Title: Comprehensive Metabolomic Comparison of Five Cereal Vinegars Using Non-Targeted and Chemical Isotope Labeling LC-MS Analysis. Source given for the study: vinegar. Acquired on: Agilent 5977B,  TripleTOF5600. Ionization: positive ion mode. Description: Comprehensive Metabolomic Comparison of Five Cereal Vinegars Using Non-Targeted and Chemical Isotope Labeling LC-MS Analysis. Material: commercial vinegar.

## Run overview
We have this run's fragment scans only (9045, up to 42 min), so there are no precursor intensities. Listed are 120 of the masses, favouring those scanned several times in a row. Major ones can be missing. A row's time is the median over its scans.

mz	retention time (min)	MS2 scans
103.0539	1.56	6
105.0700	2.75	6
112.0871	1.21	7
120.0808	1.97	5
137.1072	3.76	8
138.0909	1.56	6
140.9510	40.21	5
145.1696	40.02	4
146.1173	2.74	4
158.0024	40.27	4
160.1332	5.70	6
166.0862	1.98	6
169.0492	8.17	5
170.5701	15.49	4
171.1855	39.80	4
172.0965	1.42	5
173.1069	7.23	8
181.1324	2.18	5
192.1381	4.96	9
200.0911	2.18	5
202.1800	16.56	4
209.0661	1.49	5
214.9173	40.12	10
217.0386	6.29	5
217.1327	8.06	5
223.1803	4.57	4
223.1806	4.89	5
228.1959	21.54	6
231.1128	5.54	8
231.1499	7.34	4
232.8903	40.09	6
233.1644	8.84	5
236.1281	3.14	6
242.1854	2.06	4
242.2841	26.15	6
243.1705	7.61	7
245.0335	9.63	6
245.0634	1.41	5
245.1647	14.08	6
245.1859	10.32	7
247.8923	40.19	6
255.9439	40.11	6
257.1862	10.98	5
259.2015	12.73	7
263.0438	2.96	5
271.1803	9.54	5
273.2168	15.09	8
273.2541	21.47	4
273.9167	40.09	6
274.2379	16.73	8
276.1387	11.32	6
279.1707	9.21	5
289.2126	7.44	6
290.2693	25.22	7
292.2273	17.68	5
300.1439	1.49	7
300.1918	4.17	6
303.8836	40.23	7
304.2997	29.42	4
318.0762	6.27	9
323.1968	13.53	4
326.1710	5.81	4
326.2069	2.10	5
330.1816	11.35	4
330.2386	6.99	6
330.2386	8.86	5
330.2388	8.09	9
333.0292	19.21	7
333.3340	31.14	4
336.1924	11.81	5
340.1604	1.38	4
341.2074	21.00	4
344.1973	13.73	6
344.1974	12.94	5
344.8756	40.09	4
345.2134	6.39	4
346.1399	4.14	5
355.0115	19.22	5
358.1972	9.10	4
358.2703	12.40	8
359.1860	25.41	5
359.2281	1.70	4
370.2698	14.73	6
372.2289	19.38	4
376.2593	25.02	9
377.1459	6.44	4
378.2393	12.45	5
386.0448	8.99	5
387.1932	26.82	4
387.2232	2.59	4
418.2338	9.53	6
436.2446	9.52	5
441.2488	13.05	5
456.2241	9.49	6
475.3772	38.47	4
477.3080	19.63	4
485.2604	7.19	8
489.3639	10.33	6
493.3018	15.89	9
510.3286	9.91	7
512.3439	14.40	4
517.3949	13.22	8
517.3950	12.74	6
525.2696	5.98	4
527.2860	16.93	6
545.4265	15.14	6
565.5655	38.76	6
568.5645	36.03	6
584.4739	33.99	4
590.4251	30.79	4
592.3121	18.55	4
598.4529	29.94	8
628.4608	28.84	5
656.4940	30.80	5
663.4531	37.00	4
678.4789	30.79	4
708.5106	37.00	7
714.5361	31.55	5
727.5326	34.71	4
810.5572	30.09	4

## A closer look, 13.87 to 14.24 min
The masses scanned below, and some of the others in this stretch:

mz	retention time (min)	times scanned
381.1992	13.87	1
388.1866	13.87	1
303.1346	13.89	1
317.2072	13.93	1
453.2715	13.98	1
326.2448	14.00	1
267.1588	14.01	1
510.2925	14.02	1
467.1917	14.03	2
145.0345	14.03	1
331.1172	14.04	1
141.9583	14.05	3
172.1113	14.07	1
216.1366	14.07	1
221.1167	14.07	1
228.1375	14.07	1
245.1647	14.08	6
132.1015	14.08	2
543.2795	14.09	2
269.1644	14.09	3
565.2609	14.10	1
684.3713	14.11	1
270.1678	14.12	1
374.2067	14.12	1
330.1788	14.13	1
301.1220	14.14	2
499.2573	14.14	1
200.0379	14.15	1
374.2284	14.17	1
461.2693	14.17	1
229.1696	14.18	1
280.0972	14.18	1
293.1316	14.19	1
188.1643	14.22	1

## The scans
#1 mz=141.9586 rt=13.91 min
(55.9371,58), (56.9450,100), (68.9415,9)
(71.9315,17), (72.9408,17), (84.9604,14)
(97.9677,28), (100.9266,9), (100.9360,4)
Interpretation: Likely inorganic or metal-containing ion. (p = 0.80)

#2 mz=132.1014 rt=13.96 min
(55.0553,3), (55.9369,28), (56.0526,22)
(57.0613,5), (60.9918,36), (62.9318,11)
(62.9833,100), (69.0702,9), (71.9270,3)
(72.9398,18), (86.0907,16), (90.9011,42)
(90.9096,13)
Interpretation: Composition C6H14NO2+; not identified further. Some main peaks are unassigned, so the spectrum may be mixed.

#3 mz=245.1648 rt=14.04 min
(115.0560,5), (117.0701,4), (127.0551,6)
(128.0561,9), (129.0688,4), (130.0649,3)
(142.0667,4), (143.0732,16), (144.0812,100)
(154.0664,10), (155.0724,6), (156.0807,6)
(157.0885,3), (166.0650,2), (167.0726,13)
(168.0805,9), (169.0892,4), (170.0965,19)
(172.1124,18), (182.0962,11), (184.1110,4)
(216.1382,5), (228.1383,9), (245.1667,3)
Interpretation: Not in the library, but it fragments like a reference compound (O=C1CCCC2c3[nH]c4ccccc4c3CCN12) offset by +4.0313 = +H4. (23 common, 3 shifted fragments) Likely C15H20N2O, observed as [M+H]+. Probably four more hydrogens; the site is not known. Treat the relationship as a lead only.
Peaks:
m/z 245.1667 C15H21N2O+ precursor
m/z 216.1382 C14H18NO+
m/z 182.0962 C13H12N+
m/z 172.1124 C12H14N+
m/z 170.0965 C12H12N+
m/z 168.0805 C12H10N+
m/z 167.0726 C12H9N+•
m/z 156.0807 C11H10N+
m/z 144.0812 C10H10N+
m/z 143.0732 C10H9N+•
m/z 130.0649 C9H8N+
m/z 127.0551 C10H7+
m/z 117.0701 C9H9+

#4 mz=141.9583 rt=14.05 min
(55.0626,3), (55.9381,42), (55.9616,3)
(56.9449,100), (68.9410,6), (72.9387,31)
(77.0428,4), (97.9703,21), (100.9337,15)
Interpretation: Likely inorganic or metal-containing ion. (p = 0.80)

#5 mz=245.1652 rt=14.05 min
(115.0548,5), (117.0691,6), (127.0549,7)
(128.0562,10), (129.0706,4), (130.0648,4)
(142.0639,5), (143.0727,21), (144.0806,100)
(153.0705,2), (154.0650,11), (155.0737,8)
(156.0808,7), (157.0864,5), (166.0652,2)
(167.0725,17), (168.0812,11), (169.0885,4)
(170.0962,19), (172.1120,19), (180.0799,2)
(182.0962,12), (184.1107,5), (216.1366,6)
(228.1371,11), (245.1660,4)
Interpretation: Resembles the [M+H]+ spectrum of a known compound (O=C1CCCC2c3[nH]c4ccccc4c3CCN12, m/z 241.1335); the precursor differs by +H4. 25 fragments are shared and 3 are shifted. So [M+H]+ of C15H20N2O. Reads as four more hydrogens. Treat the relationship as a lead only.
Peaks:
m/z 245.1660 C15H21N2O+ precursor
m/z 182.0962 C13H12N+
m/z 172.1120 C12H14N+
m/z 170.0962 C12H12N+
m/z 168.0812 C12H10N+
m/z 167.0725 C12H9N+•
m/z 156.0808 C11H10N+
m/z 153.0705 C12H9+
m/z 144.0806 C10H10N+
m/z 143.0727 C10H9N+•
m/z 130.0648 C9H8N+
m/z 129.0706 C10H9+
m/z 127.0549 C10H7+
m/z 117.0691 C9H9+
m/z 115.0548 C9H7+

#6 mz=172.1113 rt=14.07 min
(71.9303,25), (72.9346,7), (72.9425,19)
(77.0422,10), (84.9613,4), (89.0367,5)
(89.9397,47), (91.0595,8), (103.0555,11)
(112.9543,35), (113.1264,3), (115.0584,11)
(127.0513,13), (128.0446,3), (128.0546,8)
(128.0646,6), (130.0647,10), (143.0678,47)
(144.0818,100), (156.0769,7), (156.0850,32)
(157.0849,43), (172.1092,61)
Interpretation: By mass alone: 144.0818 C10H10N+.

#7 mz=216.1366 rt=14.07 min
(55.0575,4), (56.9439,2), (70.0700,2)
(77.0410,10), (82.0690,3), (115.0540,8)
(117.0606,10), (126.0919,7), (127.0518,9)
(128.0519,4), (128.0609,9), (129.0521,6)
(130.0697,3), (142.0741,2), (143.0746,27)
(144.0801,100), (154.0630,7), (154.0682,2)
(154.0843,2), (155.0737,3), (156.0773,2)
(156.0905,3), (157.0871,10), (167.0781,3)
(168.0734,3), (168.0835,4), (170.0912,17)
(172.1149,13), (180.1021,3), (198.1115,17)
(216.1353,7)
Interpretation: By mass alone: 157.0871 C8H13O3+, 115.0540 C9H7+. Candidate ion formulas, none certain: C14H18NO+ 0.20.

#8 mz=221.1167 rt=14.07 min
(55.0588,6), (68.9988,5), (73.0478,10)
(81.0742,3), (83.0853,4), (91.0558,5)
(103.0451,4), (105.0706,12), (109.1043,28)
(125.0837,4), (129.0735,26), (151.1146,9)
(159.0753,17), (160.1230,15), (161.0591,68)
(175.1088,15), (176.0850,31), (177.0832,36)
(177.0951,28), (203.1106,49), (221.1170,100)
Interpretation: Composition C13H17O3+; not identified further. Some main peaks are unassigned, so the spectrum may be mixed.

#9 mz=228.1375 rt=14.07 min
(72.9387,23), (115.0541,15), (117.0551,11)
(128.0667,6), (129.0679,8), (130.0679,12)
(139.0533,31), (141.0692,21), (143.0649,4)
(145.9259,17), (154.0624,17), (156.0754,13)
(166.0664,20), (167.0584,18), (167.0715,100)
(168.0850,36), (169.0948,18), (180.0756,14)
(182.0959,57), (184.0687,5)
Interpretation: Appears at about the same time as scan 3, and the two masses fit one molecule, C15H20N2O, as [M+H]+ there and [M+H-NH3]+ here. The ion is then C15H18NO+.

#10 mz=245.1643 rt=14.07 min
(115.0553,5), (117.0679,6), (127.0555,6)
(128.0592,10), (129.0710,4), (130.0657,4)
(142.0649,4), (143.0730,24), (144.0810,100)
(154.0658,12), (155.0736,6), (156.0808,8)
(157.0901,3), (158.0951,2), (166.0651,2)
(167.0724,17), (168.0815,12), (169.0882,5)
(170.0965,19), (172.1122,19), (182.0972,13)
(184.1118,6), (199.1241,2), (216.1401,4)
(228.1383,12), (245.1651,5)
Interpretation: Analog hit: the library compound | O=C1CCCC2c3[nH]c4ccccc4c3CCN12 | [M+H]+ | delta +4.0313 | +H4. (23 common, 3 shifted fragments) That gives C15H20N2O ([M+H]+). Likely change: four more hydrogens. The formula is firmer than the structure.
Peaks:
m/z 245.1651 C15H21N2O+ precursor
m/z 216.1401 C14H18NO+
m/z 199.1241 C13H15N2+
m/z 184.1118 C13H14N+
m/z 182.0972 C13H12N+
m/z 172.1122 C12H14N+
m/z 170.0965 C12H12N+
m/z 168.0815 C12H10N+
m/z 167.0724 C12H9N+•
m/z 156.0808 C11H10N+
m/z 144.0810 C10H10N+
m/z 143.0730 C10H9N+•
m/z 142.0649 C10H8N+
m/z 130.0657 C9H8N+
m/z 129.0710 C10H9+
m/z 127.0555 C10H7+
m/z 115.0553 C9H7+

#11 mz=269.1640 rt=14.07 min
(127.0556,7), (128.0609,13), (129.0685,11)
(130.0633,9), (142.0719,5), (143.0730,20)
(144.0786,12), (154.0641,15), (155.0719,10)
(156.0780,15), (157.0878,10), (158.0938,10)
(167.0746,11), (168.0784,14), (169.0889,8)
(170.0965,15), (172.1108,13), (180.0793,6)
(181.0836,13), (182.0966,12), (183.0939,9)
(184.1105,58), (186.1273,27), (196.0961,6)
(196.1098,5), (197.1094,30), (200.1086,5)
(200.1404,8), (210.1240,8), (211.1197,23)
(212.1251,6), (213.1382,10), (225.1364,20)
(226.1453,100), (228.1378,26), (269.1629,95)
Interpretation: By mass alone: 170.0965 C12H12N+.

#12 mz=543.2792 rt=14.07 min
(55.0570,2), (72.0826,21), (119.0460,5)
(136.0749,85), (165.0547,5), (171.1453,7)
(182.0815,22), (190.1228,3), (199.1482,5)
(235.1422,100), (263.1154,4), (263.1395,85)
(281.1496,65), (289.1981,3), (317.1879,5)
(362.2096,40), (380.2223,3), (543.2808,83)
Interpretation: C28H39N4O7+; most likely C28H38N4O7 as [M+H]+. No structure assigned. (p = 0.98).
Structure candidates for C28H38N4O7 [M+H]+, most likely first:
CC(C)C(NC(=O)C(N)Cc1ccc(O)cc1)C(=O)NC(C(=O)NC(Cc1ccc(O)cc1)C(=O)O)C(C)C (in silico): 0.19
not listed: 0.81
Peaks:
m/z 543.2808 C28H39N4O7+ precursor
m/z 317.1879 C18H25N2O3+
m/z 281.1496 C14H21N2O4+
m/z 263.1395 C14H19N2O3+
m/z 199.1482 C15H19+
m/z 182.0815 C9H12NO3+
m/z 165.0547 C9H9O3+
m/z 119.0460 C3H7N2O3+

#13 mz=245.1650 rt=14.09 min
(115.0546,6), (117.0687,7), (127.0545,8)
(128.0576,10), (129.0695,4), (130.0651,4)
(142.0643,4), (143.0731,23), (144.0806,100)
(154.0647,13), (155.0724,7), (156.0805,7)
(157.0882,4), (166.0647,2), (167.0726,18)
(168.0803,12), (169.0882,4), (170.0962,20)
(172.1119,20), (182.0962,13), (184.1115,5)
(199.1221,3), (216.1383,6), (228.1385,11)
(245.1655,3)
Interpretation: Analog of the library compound (O=C1CCCC2c3[nH]c4ccccc4c3CCN12); mass difference +4.0313, +H4. 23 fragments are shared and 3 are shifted. Formula C15H20N2O, [M+H]+. Suggests four more hydrogens. The formula is firmer than the structure.
Peaks:
m/z 245.1655 C15H21N2O+ precursor
m/z 216.1383 C14H18NO+
m/z 199.1221 C13H15N2+
m/z 184.1115 C13H14N+
m/z 182.0962 C13H12N+
m/z 172.1119 C12H14N+
m/z 170.0962 C12H12N+
m/z 168.0803 C12H10N+
m/z 167.0726 C12H9N+•
m/z 156.0805 C11H10N+
m/z 144.0806 C10H10N+
m/z 143.0731 C10H9N+•
m/z 142.0643 C10H8N+
m/z 130.0651 C9H8N+
m/z 129.0695 C10H9+
m/z 127.0545 C10H7+
m/z 115.0546 C9H7+

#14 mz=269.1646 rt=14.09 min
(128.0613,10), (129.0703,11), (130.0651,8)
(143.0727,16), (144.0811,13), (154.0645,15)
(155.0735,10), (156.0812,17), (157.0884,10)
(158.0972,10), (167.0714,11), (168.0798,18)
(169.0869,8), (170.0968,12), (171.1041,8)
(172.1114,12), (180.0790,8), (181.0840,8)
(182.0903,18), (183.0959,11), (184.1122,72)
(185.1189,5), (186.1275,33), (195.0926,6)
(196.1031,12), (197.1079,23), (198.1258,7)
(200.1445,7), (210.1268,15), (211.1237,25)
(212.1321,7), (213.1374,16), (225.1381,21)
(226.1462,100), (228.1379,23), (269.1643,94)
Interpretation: C17H21N2O+; most likely C17H20N2O as [M+H]+. No structure assigned. (p = 0.86).
Peaks:
m/z 269.1643 C17H21N2O+ precursor
m/z 228.1379 C15H18NO+
m/z 226.1462 C15H18N2+•
m/z 225.1381 C15H17N2+
m/z 213.1374 C14H17N2+
m/z 211.1237 C14H15N2+
m/z 210.1268 C15H16N+
m/z 200.1445 C14H18N+
m/z 197.1079 C13H13N2+
m/z 195.0926 C13H11N2+
m/z 186.1275 C13H16N+
m/z 184.1122 C13H14N+
m/z 172.1114 C12H14N+
m/z 170.0968 C12H12N+
m/z 158.0972 C11H12N+
m/z 156.0812 C11H10N+
m/z 154.0645 C11H8N+
m/z 144.0811 C10H10N+
m/z 143.0727 C10H9N+•
m/z 130.0651 C9H8N+
m/z 129.0703 C10H9+

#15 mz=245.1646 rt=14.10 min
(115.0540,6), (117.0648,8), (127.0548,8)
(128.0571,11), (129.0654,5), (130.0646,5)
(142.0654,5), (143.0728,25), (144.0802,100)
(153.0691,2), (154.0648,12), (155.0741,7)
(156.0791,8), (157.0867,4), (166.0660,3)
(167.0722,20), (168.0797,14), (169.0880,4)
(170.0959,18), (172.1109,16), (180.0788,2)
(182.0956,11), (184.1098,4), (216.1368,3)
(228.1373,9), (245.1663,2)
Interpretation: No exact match. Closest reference: a known compound, O=C1CCCC2c3[nH]c4ccccc4c3CCN12 ([M+H]+ 241.1335), shifted by +4.0313 (+H4). (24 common, 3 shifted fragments) So [M+H]+ of C15H20N2O. Likely change: four more hydrogens. The formula is firmer than the structure.
Peaks:
m/z 245.1663 C15H21N2O+ precursor
m/z 182.0956 C13H12N+
m/z 170.0959 C12H12N+
m/z 167.0722 C12H9N+•
m/z 153.0691 C12H9+
m/z 144.0802 C10H10N+
m/z 143.0728 C10H9N+•
m/z 142.0654 C10H8N+
m/z 130.0646 C9H8N+
m/z 127.0548 C10H7+
m/z 115.0540 C9H7+

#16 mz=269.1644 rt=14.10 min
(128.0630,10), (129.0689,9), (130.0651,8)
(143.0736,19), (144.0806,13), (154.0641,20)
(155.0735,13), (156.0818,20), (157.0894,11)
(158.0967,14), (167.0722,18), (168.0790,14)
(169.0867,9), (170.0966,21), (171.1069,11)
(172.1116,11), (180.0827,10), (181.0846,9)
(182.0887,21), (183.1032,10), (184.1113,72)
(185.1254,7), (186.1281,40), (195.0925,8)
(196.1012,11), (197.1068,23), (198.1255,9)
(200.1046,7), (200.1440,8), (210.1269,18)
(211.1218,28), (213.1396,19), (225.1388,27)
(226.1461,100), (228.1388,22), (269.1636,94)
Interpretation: C17H21N2O+; most likely C17H20N2O as [M+H]+. No structure assigned. (p = 0.85).
Peaks:
m/z 269.1636 C17H21N2O+ precursor
m/z 228.1388 C15H18NO+
m/z 226.1461 C15H18N2+•
m/z 225.1388 C15H17N2+
m/z 213.1396 C14H17N2+
m/z 210.1269 C15H16N+
m/z 200.1440 C14H18N+
m/z 197.1068 C13H13N2+
m/z 196.1012 C13H12N2+•
m/z 195.0925 C13H11N2+
m/z 186.1281 C13H16N+
m/z 184.1113 C13H14N+
m/z 172.1116 C12H14N+
m/z 170.0966 C12H12N+
m/z 167.0722 C12H9N+•
m/z 158.0967 C11H12N+
m/z 157.0894 C11H11N+•
m/z 156.0818 C11H10N+
m/z 155.0735 C11H9N+•
m/z 144.0806 C10H10N+
m/z 143.0736 C10H9N+•
m/z 130.0651 C9H8N+
m/z 128.0630 C10H8+•

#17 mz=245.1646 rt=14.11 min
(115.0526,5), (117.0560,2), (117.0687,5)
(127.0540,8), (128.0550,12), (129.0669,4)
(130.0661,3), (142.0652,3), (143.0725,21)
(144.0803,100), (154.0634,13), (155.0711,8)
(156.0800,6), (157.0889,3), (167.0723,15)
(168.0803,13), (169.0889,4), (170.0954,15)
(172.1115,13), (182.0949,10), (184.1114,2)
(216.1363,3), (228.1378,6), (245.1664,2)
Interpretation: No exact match. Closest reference: a known compound, O=C1CCCC2c3[nH]c4ccccc4c3CCN12 ([M+H]+ 241.1335), shifted by +4.0313 (+H4). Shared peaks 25, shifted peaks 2. Likely C15H20N2O, observed as [M+H]+. Suggests four more hydrogens. Treat the relationship as a lead only.
Peaks:
m/z 245.1664 C15H21N2O+ precursor
m/z 184.1114 C13H14N+
m/z 172.1115 C12H14N+
m/z 168.0803 C12H10N+
m/z 167.0723 C12H9N+•
m/z 156.0800 C11H10N+
m/z 144.0803 C10H10N+
m/z 143.0725 C10H9N+•
m/z 142.0652 C10H8N+
m/z 130.0661 C9H8N+
m/z 127.0540 C10H7+

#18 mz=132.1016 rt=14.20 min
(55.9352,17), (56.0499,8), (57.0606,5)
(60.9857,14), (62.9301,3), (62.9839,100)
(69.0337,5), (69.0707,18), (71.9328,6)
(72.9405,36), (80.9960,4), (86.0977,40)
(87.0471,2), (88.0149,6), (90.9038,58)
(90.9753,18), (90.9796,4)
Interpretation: C6H14NO2+; most likely C6H13NO2 as [M+H]+. No structure assigned. Some main peaks are unassigned, so the spectrum may be mixed.

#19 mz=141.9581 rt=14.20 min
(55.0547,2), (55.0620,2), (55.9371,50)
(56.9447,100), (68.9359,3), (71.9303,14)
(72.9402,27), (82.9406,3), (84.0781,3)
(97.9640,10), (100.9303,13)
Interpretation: Likely inorganic or metal-containing ion. (p = 0.80)

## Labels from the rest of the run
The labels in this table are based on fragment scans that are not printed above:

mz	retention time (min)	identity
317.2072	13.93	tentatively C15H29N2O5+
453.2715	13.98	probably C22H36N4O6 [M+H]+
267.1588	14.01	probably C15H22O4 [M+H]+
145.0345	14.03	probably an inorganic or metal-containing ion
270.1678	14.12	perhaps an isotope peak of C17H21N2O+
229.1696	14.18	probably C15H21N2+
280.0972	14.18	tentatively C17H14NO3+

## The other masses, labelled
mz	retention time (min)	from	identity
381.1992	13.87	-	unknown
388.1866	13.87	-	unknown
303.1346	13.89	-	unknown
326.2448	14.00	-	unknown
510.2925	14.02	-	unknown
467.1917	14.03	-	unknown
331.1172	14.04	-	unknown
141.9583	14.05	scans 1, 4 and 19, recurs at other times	probably an inorganic or metal-containing ion (perhaps background, or a peak's tail)
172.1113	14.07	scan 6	unknown
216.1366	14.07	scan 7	unknown
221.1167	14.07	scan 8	probably C13H17O3+ (the spectrum may be mixed)
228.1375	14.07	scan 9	probably C15H17NO [M+H]+
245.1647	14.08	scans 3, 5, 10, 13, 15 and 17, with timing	probably [M+NH4]+ of the molecule that gives 228.1375 (C15H17NO)
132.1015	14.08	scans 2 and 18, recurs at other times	probably C6H13NO2 [M+H]+ (the spectrum may be mixed) (perhaps background, or a peak's tail)
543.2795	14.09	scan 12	probably C28H38N4O7 [M+H]+
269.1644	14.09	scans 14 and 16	probably C17H20N2O [M+H]+
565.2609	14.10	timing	probably [M+Na]+ of the molecule that gives 543.2795 (C28H38N4O7)
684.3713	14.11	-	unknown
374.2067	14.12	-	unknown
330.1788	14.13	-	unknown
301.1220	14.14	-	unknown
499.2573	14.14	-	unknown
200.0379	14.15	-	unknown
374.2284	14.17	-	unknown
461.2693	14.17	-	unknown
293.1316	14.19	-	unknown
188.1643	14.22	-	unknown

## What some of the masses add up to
- At 14.07 min, 2 masses probably come from one molecule, C15H17NO: 228.1375 [M+H]+ and 245.1647 [M+NH4]+.
- At 14.09 min, 2 masses probably come from one molecule, C28H38N4O7: 543.2795 [M+H]+ and 565.2609 [M+Na]+.